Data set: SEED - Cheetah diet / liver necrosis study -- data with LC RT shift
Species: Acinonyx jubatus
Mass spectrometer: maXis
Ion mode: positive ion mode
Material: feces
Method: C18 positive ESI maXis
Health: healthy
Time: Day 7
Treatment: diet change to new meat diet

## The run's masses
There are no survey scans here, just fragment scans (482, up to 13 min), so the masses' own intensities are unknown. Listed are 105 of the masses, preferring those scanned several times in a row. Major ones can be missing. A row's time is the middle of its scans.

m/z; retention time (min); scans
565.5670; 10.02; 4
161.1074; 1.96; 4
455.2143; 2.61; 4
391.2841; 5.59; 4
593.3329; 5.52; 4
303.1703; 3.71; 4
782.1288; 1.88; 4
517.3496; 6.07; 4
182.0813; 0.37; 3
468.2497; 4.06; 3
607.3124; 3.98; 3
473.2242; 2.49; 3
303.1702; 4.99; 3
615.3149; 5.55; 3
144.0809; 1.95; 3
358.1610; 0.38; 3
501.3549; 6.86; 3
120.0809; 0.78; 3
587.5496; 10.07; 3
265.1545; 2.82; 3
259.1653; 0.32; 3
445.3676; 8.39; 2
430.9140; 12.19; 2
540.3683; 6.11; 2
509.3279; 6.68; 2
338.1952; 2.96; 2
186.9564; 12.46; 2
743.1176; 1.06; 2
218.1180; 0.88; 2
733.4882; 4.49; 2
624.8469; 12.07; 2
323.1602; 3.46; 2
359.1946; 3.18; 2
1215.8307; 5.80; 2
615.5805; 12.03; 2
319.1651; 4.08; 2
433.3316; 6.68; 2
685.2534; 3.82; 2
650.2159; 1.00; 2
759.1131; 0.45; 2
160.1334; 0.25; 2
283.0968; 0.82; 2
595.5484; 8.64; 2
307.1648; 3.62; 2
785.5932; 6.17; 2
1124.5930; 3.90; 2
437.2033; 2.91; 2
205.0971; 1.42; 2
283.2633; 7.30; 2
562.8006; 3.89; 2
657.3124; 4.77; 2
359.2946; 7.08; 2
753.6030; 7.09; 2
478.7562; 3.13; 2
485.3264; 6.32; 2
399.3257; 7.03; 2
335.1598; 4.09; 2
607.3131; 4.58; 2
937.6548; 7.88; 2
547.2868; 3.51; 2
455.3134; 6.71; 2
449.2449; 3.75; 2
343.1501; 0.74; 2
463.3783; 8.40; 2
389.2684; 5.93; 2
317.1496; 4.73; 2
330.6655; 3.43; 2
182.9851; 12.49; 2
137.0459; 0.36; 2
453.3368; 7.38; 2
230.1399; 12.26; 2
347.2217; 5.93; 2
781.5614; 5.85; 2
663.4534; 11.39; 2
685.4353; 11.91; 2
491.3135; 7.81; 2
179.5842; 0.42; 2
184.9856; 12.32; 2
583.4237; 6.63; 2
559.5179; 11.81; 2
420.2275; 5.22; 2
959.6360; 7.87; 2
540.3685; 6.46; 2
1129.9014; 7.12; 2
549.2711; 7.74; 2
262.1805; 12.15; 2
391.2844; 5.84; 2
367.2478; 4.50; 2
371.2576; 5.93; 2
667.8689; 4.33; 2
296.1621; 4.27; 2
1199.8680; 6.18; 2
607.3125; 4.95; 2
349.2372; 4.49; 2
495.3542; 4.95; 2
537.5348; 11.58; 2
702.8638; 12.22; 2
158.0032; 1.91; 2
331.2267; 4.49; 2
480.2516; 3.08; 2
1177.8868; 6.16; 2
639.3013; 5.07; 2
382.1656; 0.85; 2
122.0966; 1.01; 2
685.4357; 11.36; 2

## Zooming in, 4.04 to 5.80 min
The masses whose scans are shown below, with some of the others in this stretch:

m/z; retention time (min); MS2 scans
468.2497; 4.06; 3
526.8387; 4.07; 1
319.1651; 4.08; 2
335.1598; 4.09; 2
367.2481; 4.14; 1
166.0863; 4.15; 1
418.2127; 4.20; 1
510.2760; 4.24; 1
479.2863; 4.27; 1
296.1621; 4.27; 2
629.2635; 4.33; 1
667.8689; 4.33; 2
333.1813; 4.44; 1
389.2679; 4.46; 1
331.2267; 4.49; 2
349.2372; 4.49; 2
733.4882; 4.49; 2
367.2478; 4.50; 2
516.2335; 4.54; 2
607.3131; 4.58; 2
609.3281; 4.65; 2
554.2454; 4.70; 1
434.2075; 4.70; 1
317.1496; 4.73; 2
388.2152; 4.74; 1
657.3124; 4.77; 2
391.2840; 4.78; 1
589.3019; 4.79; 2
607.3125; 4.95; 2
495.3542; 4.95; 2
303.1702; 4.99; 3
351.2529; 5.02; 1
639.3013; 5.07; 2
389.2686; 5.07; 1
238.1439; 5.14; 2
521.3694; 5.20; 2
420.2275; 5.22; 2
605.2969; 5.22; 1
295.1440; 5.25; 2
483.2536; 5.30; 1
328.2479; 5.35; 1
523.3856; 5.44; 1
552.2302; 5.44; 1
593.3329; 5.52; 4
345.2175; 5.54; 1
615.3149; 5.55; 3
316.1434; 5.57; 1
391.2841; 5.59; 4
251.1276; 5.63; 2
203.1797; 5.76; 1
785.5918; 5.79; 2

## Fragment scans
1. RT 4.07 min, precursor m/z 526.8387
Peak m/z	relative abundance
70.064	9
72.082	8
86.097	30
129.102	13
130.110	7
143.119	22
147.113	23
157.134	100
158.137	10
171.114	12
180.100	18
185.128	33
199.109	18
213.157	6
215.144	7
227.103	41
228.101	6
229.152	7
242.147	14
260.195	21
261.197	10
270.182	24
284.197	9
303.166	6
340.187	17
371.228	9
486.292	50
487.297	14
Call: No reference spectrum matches. No formula scored well. Fragments with one fitting formula: 157.134 C8H17N2O+, 147.113 C6H15N2O2+, 86.097 C5H12N+. Commonly read as 86.097 (leucine or isoleucine immonium), though other structures fit.

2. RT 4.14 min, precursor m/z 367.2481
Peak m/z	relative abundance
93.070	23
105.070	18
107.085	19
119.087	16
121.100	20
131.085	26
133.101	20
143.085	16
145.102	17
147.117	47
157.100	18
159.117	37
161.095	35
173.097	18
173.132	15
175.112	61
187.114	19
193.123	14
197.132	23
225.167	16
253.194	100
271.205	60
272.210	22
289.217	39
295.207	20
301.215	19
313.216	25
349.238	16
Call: The ion is C21H35O5+. (p = 1.00). Likely class: Steroids and steroid derivatives.
Peaks:
  93.070: C7H9+
  105.070: C8H9+
  107.085: C8H11+
  131.085: C10H11+
  133.101: C10H13+
  143.085: C11H11+
  147.117: C11H15+
  159.117: C12H15+
  173.097: C12H13O+
  173.132: C13H17+
  175.112: C12H15O+
  193.123: C12H17O2+
  271.205: C19H27O+
  289.217: C19H29O2+ loss of C2H6O3
  295.207: C21H27O+
  313.216: C21H29O2+ loss of 3 H2O
  349.238: C21H33O4+ loss of H2O

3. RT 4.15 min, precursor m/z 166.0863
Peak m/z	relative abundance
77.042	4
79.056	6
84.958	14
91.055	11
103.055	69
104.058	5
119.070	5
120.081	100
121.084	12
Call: Likely Phenylalanine, NC(Cc1ccccc1)C(=O)O or a close isomer (C9H11NO2, [M+H]+). (p = 0.73).
Peaks:
  91.055: C7H7+ loss of C2H5NO2
  103.055: C8H7+ loss of CH5NO2
  120.081: C8H10N+ loss of CH2O2
Possible structures for C9H11NO2 [M+H]+ (probability):
  Phenylalanine, NC(Cc1ccccc1)C(=O)O (46%)
  none of these (54%)

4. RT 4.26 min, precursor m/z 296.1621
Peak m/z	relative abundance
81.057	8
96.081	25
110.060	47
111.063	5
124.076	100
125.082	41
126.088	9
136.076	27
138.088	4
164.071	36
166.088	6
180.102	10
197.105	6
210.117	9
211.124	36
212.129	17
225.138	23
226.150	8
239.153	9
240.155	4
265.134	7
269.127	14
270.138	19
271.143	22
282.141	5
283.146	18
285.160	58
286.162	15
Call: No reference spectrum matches. No formula scored well. Fragments with one fitting formula: 136.076 C8H10NO+, 125.082 C5H9N4+, 124.076 C7H10NO+, 110.060 C6H8NO+, 96.081 C6H10N+. Commonly read as 136.076 (tyrosine immonium), though other structures fit.

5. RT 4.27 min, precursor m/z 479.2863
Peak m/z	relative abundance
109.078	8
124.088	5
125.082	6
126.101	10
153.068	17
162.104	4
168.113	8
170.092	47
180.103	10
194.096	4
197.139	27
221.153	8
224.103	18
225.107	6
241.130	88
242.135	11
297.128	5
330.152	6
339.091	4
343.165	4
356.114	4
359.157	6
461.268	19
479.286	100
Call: Best ion formula, uncertain: C24H39N4O6+. (p = 0.67).
Peaks:
  125.082: C5H9N4+
  168.113: C8H14N3O+
  170.092: C7H12N3O2+
  194.096: C14H12N+
  197.139: C9H17N4O+
  224.103: C10H14N3O3+
  241.130: C10H17N4O3+
  479.286: precursor

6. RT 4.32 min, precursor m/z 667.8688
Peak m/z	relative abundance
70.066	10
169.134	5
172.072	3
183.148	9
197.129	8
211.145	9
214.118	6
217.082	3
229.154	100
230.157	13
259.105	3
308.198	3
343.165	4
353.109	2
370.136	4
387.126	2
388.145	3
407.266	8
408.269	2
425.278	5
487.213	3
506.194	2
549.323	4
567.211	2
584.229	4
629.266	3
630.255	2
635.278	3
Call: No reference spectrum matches. No formula scored well. Fragments with one fitting formula: 169.134 C9H17N2O+, 70.066 C4H8N+.

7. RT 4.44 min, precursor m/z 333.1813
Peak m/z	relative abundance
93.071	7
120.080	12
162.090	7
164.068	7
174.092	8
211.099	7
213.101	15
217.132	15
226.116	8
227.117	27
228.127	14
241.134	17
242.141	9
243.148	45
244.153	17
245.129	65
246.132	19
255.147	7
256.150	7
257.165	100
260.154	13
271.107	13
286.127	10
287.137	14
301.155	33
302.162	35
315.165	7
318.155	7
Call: C18H25N2O4+; most likely C18H24N2O4 as [M+H]+. No structure assigned. (p = 0.90).
Peaks:
  93.071: C7H9+
  120.080: C8H10N+
  227.117: C14H15N2O+
  241.134: C15H17N2O+ loss of C3H8O3
  243.148: C15H19N2O+ loss of C3H6O3
  245.129: C14H17N2O2+ loss of C4H8O2
  257.165: C16H21N2O+ loss of C2H4O3
  271.107: C15H15N2O3+
  301.155: C17H21N2O3+ loss of CH4O
  302.162: C17H22N2O3+•

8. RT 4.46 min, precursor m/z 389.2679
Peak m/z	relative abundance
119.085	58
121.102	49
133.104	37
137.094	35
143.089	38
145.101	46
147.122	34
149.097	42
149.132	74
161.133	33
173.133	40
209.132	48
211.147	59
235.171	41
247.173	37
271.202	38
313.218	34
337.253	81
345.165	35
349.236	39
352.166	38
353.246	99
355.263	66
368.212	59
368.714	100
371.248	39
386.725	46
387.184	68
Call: Best ion formula, uncertain: C24H37O4+.

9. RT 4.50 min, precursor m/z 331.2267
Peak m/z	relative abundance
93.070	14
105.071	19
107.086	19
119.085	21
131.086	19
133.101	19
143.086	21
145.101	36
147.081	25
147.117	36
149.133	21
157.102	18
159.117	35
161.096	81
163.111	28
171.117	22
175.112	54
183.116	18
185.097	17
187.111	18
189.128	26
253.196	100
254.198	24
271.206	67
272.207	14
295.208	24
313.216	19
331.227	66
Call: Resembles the [M+H]+ spectrum of 9-hydroxy-1,4a-dimethyl-7-propan-2-yl-2,3,4,9,10,10a-hexahydrophenanthrene-1-carboxylic acid (CC(C)c1ccc2c(c1)C(O)CC1C(C)(C(=O)O)CCCC21C, m/z 317.2111); the precursor differs by +CH2. That gives C21H30O3 ([M+H]+). The scaffold is a hypothesis.
Peaks:
  93.070: C7H9+
  107.086: C8H11+
  119.085: C9H11+
  131.086: C10H11+
  133.101: C10H13+
  143.086: C11H11+
  145.101: C11H13+
  147.081: C10H11O+
  147.117: C11H15+
  149.133: C11H17+
  157.102: C12H13+
  159.117: C12H15+
  161.096: C11H13O+
  163.111: C11H15O+
  171.117: C13H15+
  175.112: C12H15O+
  185.097: C13H13O+
  187.111: C13H15O+
  189.128: C13H17O+
  253.196: C19H25+ loss of C2H6O3
  271.206: C19H27O+ loss of C2H4O2
  331.227: precursor

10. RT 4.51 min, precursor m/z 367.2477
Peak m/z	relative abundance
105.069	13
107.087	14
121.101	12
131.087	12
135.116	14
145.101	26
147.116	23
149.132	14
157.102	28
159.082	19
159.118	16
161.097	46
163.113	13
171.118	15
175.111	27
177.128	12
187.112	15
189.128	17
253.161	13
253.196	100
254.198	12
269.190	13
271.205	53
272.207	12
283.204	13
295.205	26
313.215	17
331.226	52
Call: [M+H]+ of C21H34O5; best candidate, uncertain: Cortolone, CC12CCC(O)CC1CCC1C2C(=O)CC2(C)C1CCC2(O)C(O)CO. (p = 0.54). Likely class: Steroids and steroid derivatives.
Peaks:
  105.069: C8H9+
  121.101: C9H13+
  135.116: C10H15+
  145.101: C11H13+
  147.116: C11H15+
  149.132: C11H17+
  157.102: C12H13+
  161.097: C11H13O+
  171.118: C13H15+
  177.128: C12H17O+
  187.112: C13H15O+
  189.128: C13H17O+
  253.196: C19H25+
  269.190: C19H25O+
  271.205: C19H27O+
  295.205: C21H27O+
  331.226: C21H31O3+ loss of 2 H2O
Possible structures for C21H34O5 [M+H]+ (probability):
  Cortolone, CC12CCC(O)CC1CCC1C2C(=O)CC2(C)C1CCC2(O)C(O)CO (54%)
  none of these (46%)

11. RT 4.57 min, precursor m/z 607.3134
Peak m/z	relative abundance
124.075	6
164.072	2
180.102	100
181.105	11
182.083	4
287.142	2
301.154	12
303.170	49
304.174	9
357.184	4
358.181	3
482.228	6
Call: C33H43N4O7+; most likely C33H42N4O7 as [M+H]+. No structure assigned. (p = 0.89). Likely class: Tetrapyrroles and derivatives.
Peaks:
  124.075: C7H10NO+
  180.102: C10H14NO2+
  301.154: C17H21N2O3+
  303.170: C17H23N2O3+
  357.184: C25H25O2+
  482.228: C26H32N3O6+

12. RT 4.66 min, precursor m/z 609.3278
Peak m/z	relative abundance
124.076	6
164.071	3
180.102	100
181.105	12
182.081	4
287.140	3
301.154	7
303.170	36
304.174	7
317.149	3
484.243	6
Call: C33H45N4O7+; most likely C33H44N4O7 as [M+H]+. No structure assigned. (p = 0.87). Likely class: Tetrapyrroles and derivatives.
Peaks:
  124.076: C7H10NO+
  180.102: C10H14NO2+
  303.170: C17H23N2O3+
  484.243: C26H34N3O6+

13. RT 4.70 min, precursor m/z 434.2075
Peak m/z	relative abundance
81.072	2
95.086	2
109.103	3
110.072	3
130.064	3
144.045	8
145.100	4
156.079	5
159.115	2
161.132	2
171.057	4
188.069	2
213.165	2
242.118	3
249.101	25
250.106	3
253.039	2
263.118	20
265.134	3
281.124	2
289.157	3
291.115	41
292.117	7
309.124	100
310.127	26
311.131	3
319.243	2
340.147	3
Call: C25H28N3O4+; most likely C25H27N3O4 as [M+H]+. No structure assigned. A better scan would help confirm this. (p = 0.74).
Peaks:
  144.045: C9H6NO+
  145.100: C11H13+
  263.118: C17H15N2O+
  309.124: C18H17N2O3+

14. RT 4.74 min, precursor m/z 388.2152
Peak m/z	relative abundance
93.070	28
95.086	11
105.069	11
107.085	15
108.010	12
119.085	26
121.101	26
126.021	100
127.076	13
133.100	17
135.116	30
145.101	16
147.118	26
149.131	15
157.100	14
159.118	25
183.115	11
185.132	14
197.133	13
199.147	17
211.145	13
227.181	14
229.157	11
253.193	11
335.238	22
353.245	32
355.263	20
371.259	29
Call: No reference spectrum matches. No formula scored well. Fragments with one fitting formula: 159.118 C12H15+, 145.101 C11H13+, 135.116 C10H15+, 121.101 C9H13+, 119.085 C9H11+, 105.069 C8H9+, 95.086 C7H11+, 93.070 C7H9+.

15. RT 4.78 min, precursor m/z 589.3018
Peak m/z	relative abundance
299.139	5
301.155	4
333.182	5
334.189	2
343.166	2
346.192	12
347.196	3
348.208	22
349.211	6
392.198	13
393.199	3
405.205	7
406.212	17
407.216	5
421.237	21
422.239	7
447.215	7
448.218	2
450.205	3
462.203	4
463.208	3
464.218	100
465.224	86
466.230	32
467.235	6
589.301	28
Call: C33H41N4O6+; most likely C33H40N4O6 as [M+H]+. No structure assigned. (p = 0.87). Likely class: Tetrapyrroles and derivatives.
Peaks:
  299.139: C17H19N2O3+
  301.155: C17H21N2O3+
  333.182: C18H25N2O4+
  346.192: C22H24N3O+
  348.208: C22H26N3O+
  392.198: C23H26N3O3+
  406.212: C24H28N3O3+
  421.237: C27H33O4+
  464.218: C26H30N3O5+
  589.301: precursor
Possible structures for C33H40N4O6 [M+H]+ (probability):
  CC=C1C(=CC2=NC(=Cc3[nH]c(CC4NC(=O)C(CC)=C4C)c(C)c3CCC(=O)O)C(CCC(=O)O)=C2C)NC(=O)C1C (in silico) (13%)
  none of these (87%)

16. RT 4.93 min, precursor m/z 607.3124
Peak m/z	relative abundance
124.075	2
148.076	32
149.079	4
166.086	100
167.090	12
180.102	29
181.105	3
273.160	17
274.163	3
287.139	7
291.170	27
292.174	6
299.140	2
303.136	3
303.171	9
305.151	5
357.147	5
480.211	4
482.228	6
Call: C33H43N4O7+; most likely C33H42N4O7 as [M+H]+. No structure assigned. (p = 0.72). Likely class: Tetrapyrroles and derivatives.
Peaks:
  148.076: C9H10NO+
  166.086: C9H12NO2+
  180.102: C10H14NO2+
  273.160: C16H21N2O2+
  287.139: C16H19N2O3+
  291.170: C16H23N2O3+
  303.171: C17H23N2O3+
  305.151: C16H21N2O4+
  482.228: C26H32N3O6+

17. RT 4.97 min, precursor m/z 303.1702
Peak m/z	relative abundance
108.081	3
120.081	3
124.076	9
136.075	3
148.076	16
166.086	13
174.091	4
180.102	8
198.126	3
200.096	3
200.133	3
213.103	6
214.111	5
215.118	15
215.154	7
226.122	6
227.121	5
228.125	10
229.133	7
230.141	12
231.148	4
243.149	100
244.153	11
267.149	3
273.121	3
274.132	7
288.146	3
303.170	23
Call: Tentatively CCC1=C(C)C(=O)NC1=Cc1[nH]c(C)c(CCC(=O)O)c1C or a related isomer (C17H22N2O3, [M+H]+). (p = 0.52). Likely class: Tetrapyrroles and derivatives.
Peaks:
  124.076: C7H10NO+
  148.076: C9H10NO+
  166.086: C9H12NO2+
  174.091: C11H12NO+
  180.102: C10H14NO2+
  213.103: C13H13N2O+ loss of C4H10O2
  215.118: C13H15N2O+ loss of C4H8O2
  215.154: C14H19N2+ loss of C3H4O3
  228.125: C14H16N2O+•
  229.133: C14H17N2O+ loss of C3H6O2
  230.141: C14H18N2O+•
  243.149: C15H19N2O+ loss of C2H4O2
  303.170: precursor
Possible structures for C17H22N2O3 [M+H]+ (probability):
  CCC1=C(C)C(=O)NC1=Cc1[nH]c(C)c(CCC(=O)O)c1C (10%)
  CCC1=C(CC)C(=Cc2[nH]cc(CCC(=O)O)c2C)NC1=O (4%)
  CCC1=C(C)C(=O)NC1=Cc1cc(C)c(CCCC(=O)O)[nH]1 (3%)
  none of these (83%)

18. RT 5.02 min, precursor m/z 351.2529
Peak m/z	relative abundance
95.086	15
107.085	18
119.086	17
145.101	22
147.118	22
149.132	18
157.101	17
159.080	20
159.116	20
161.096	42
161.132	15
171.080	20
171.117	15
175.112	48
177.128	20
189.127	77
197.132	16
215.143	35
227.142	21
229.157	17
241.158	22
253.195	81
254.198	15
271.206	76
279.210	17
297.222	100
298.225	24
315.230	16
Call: [M+H]+ of C21H34O4; best candidate, uncertain: Pregnanetriolone, CC(O)C1(O)CCC2C3CCC4CC(O)CCC4(C)C3C(=O)CC21C. (p = 0.52). Likely class: Steroids and steroid derivatives.
Peaks:
  95.086: C7H11+
  107.085: C8H11+
  119.086: C9H11+
  145.101: C11H13+
  147.118: C11H15+
  149.132: C11H17+
  157.101: C12H13+
  159.080: C11H11O+
  161.096: C11H13O+
  161.132: C12H17+
  171.080: C12H11O+
  171.117: C13H15+
  175.112: C12H15O+
  177.128: C12H17O+
  189.127: C13H17O+
  253.195: C19H25+
  271.206: C19H27O+
  297.222: C21H29O+ loss of 3 H2O
Possible structures for C21H34O4 [M+H]+ (probability):
  Pregnanetriolone, CC(O)C1(O)CCC2C3CCC4CC(O)CCC4(C)C3C(=O)CC21C (52%)
  CC(O)C1C(O)CC2C3CCC4CC(O)CCC4(C)C3C(=O)CC21C (11%)
  CC(O)C1CCC2C3CCC4CC(O)CC(O)C4(C)C3C(=O)CC12C (4%)
  none of these (33%)

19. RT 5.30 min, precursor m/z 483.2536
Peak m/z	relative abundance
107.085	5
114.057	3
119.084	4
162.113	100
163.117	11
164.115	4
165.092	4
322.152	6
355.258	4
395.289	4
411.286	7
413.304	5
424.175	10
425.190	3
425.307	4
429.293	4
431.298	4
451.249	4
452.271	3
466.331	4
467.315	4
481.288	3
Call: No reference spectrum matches. No formula scored well. Fragments with one fitting formula: 162.113 C7H16NO3+, 107.085 C8H11+.

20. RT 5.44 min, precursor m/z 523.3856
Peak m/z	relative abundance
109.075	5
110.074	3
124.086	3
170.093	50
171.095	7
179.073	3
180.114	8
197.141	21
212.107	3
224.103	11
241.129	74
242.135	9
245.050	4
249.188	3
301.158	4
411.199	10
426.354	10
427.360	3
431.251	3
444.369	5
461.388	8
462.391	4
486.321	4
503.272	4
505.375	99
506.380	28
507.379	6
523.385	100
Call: C28H51N4O5+; most likely C28H50N4O5 as [M+H]+. No structure assigned. (p = 0.91).
Peaks:
  109.075: C6H9N2+
  170.093: C7H12N3O2+
  180.114: C9H14N3O+
  197.141: C9H17N4O+
  224.103: C10H14N3O3+
  241.129: C10H17N4O3+
  505.375: C28H49N4O4+ loss of H2O
  523.385: precursor
Possible structures for C28H50N4O5 [M+H]+ (probability):
  CCCCCCC(O)CCCCCCCCCCC(=O)NCCC(=O)NC(Cc1cncn1C)C(=O)O (in silico) (22%)
  none of these (78%)

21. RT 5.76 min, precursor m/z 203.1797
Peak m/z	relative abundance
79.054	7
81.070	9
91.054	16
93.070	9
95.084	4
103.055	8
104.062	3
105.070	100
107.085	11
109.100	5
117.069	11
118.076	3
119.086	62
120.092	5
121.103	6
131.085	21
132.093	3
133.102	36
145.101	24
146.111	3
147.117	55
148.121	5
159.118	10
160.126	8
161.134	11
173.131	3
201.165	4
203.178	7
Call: The ion is C15H23+. (p = 1.00).
Peaks:
  79.054: C6H7+
  81.070: C6H9+
  91.054: C7H7+
  93.070: C7H9+
  103.055: C8H7+
  105.070: C8H9+ loss of C7H14
  107.085: C8H11+ loss of C7H12
  117.069: C9H9+ loss of C6H14
  119.086: C9H11+ loss of C6H12
  131.085: C10H11+ loss of C5H12
  133.102: C10H13+ loss of C5H10
  145.101: C11H13+ loss of C4H10
  147.117: C11H15+ loss of C4H8
  159.118: C12H15+ loss of C3H8
  203.178: precursor

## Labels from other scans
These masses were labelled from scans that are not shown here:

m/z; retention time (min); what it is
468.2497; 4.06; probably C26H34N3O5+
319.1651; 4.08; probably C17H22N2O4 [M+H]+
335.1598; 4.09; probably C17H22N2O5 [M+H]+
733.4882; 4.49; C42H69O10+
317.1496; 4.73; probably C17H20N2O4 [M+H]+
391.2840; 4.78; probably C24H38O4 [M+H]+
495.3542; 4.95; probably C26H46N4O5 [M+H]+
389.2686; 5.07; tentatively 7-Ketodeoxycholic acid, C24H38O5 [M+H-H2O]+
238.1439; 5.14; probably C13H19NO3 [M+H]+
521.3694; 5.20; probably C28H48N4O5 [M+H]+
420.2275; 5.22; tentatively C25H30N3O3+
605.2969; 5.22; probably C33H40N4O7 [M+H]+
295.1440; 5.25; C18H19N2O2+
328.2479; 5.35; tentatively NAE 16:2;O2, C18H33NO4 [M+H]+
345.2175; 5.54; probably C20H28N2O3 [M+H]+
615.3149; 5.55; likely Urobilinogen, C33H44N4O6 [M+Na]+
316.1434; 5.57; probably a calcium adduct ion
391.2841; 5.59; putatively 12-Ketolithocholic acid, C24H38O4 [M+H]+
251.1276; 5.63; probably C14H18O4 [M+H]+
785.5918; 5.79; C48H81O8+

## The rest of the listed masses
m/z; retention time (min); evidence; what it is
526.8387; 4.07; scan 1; unknown
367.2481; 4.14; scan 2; C21H35O5+
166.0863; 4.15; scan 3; likely Phenylalanine or an isomer, C9H11NO2 [M+H]+
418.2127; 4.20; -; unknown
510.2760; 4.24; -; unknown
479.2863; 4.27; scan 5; tentatively C24H39N4O6+
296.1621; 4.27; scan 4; unknown
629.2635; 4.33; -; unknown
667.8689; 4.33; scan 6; unknown
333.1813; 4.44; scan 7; probably C18H24N2O4 [M+H]+
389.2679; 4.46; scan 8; tentatively C24H37O4+
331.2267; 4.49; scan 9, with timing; probably [M+H-2H2O]+ of the molecule that gives 367.2478 (tentatively Cortolone)
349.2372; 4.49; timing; probably [M+H-H2O]+ of the molecule that gives 367.2478 (tentatively Cortolone)
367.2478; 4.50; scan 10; tentatively Cortolone, C21H34O5 [M+H]+
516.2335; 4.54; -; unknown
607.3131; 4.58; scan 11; probably C33H42N4O7 [M+H]+
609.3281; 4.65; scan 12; probably C33H44N4O7 [M+H]+
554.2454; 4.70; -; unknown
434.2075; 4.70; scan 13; probably C25H27N3O4 [M+H]+
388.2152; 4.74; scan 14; unknown
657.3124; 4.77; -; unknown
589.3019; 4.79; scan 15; probably C33H40N4O6 [M+H]+
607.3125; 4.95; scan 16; probably C33H42N4O7 [M+H]+
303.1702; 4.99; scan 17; tentatively CCC1=C(C)C(=O)NC1=Cc1[nH]c(C)c(CCC(=O)O)c1C or an isomer, C17H22N2O3 [M+H]+
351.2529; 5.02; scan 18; tentatively Pregnanetriolone, C21H34O4 [M+H]+
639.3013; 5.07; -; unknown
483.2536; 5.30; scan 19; unknown
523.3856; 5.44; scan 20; probably C28H50N4O5 [M+H]+
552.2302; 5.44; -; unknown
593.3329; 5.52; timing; probably [M+H]+ of the molecule that gives 615.3149 (likely Urobilinogen)
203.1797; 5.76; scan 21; C15H23+

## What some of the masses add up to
- At 4.50 min, 3 masses probably come from one molecule, tentatively Cortolone (C21H34O5): 367.2478 [M+H]+, 349.2372 [M+H-H2O]+ and 331.2267 [M+H-2H2O]+.
- At 5.55 min, 2 masses probably come from one molecule, likely Urobilinogen (C33H44N4O6): 615.3149 [M+Na]+ and 593.3329 [M+H]+.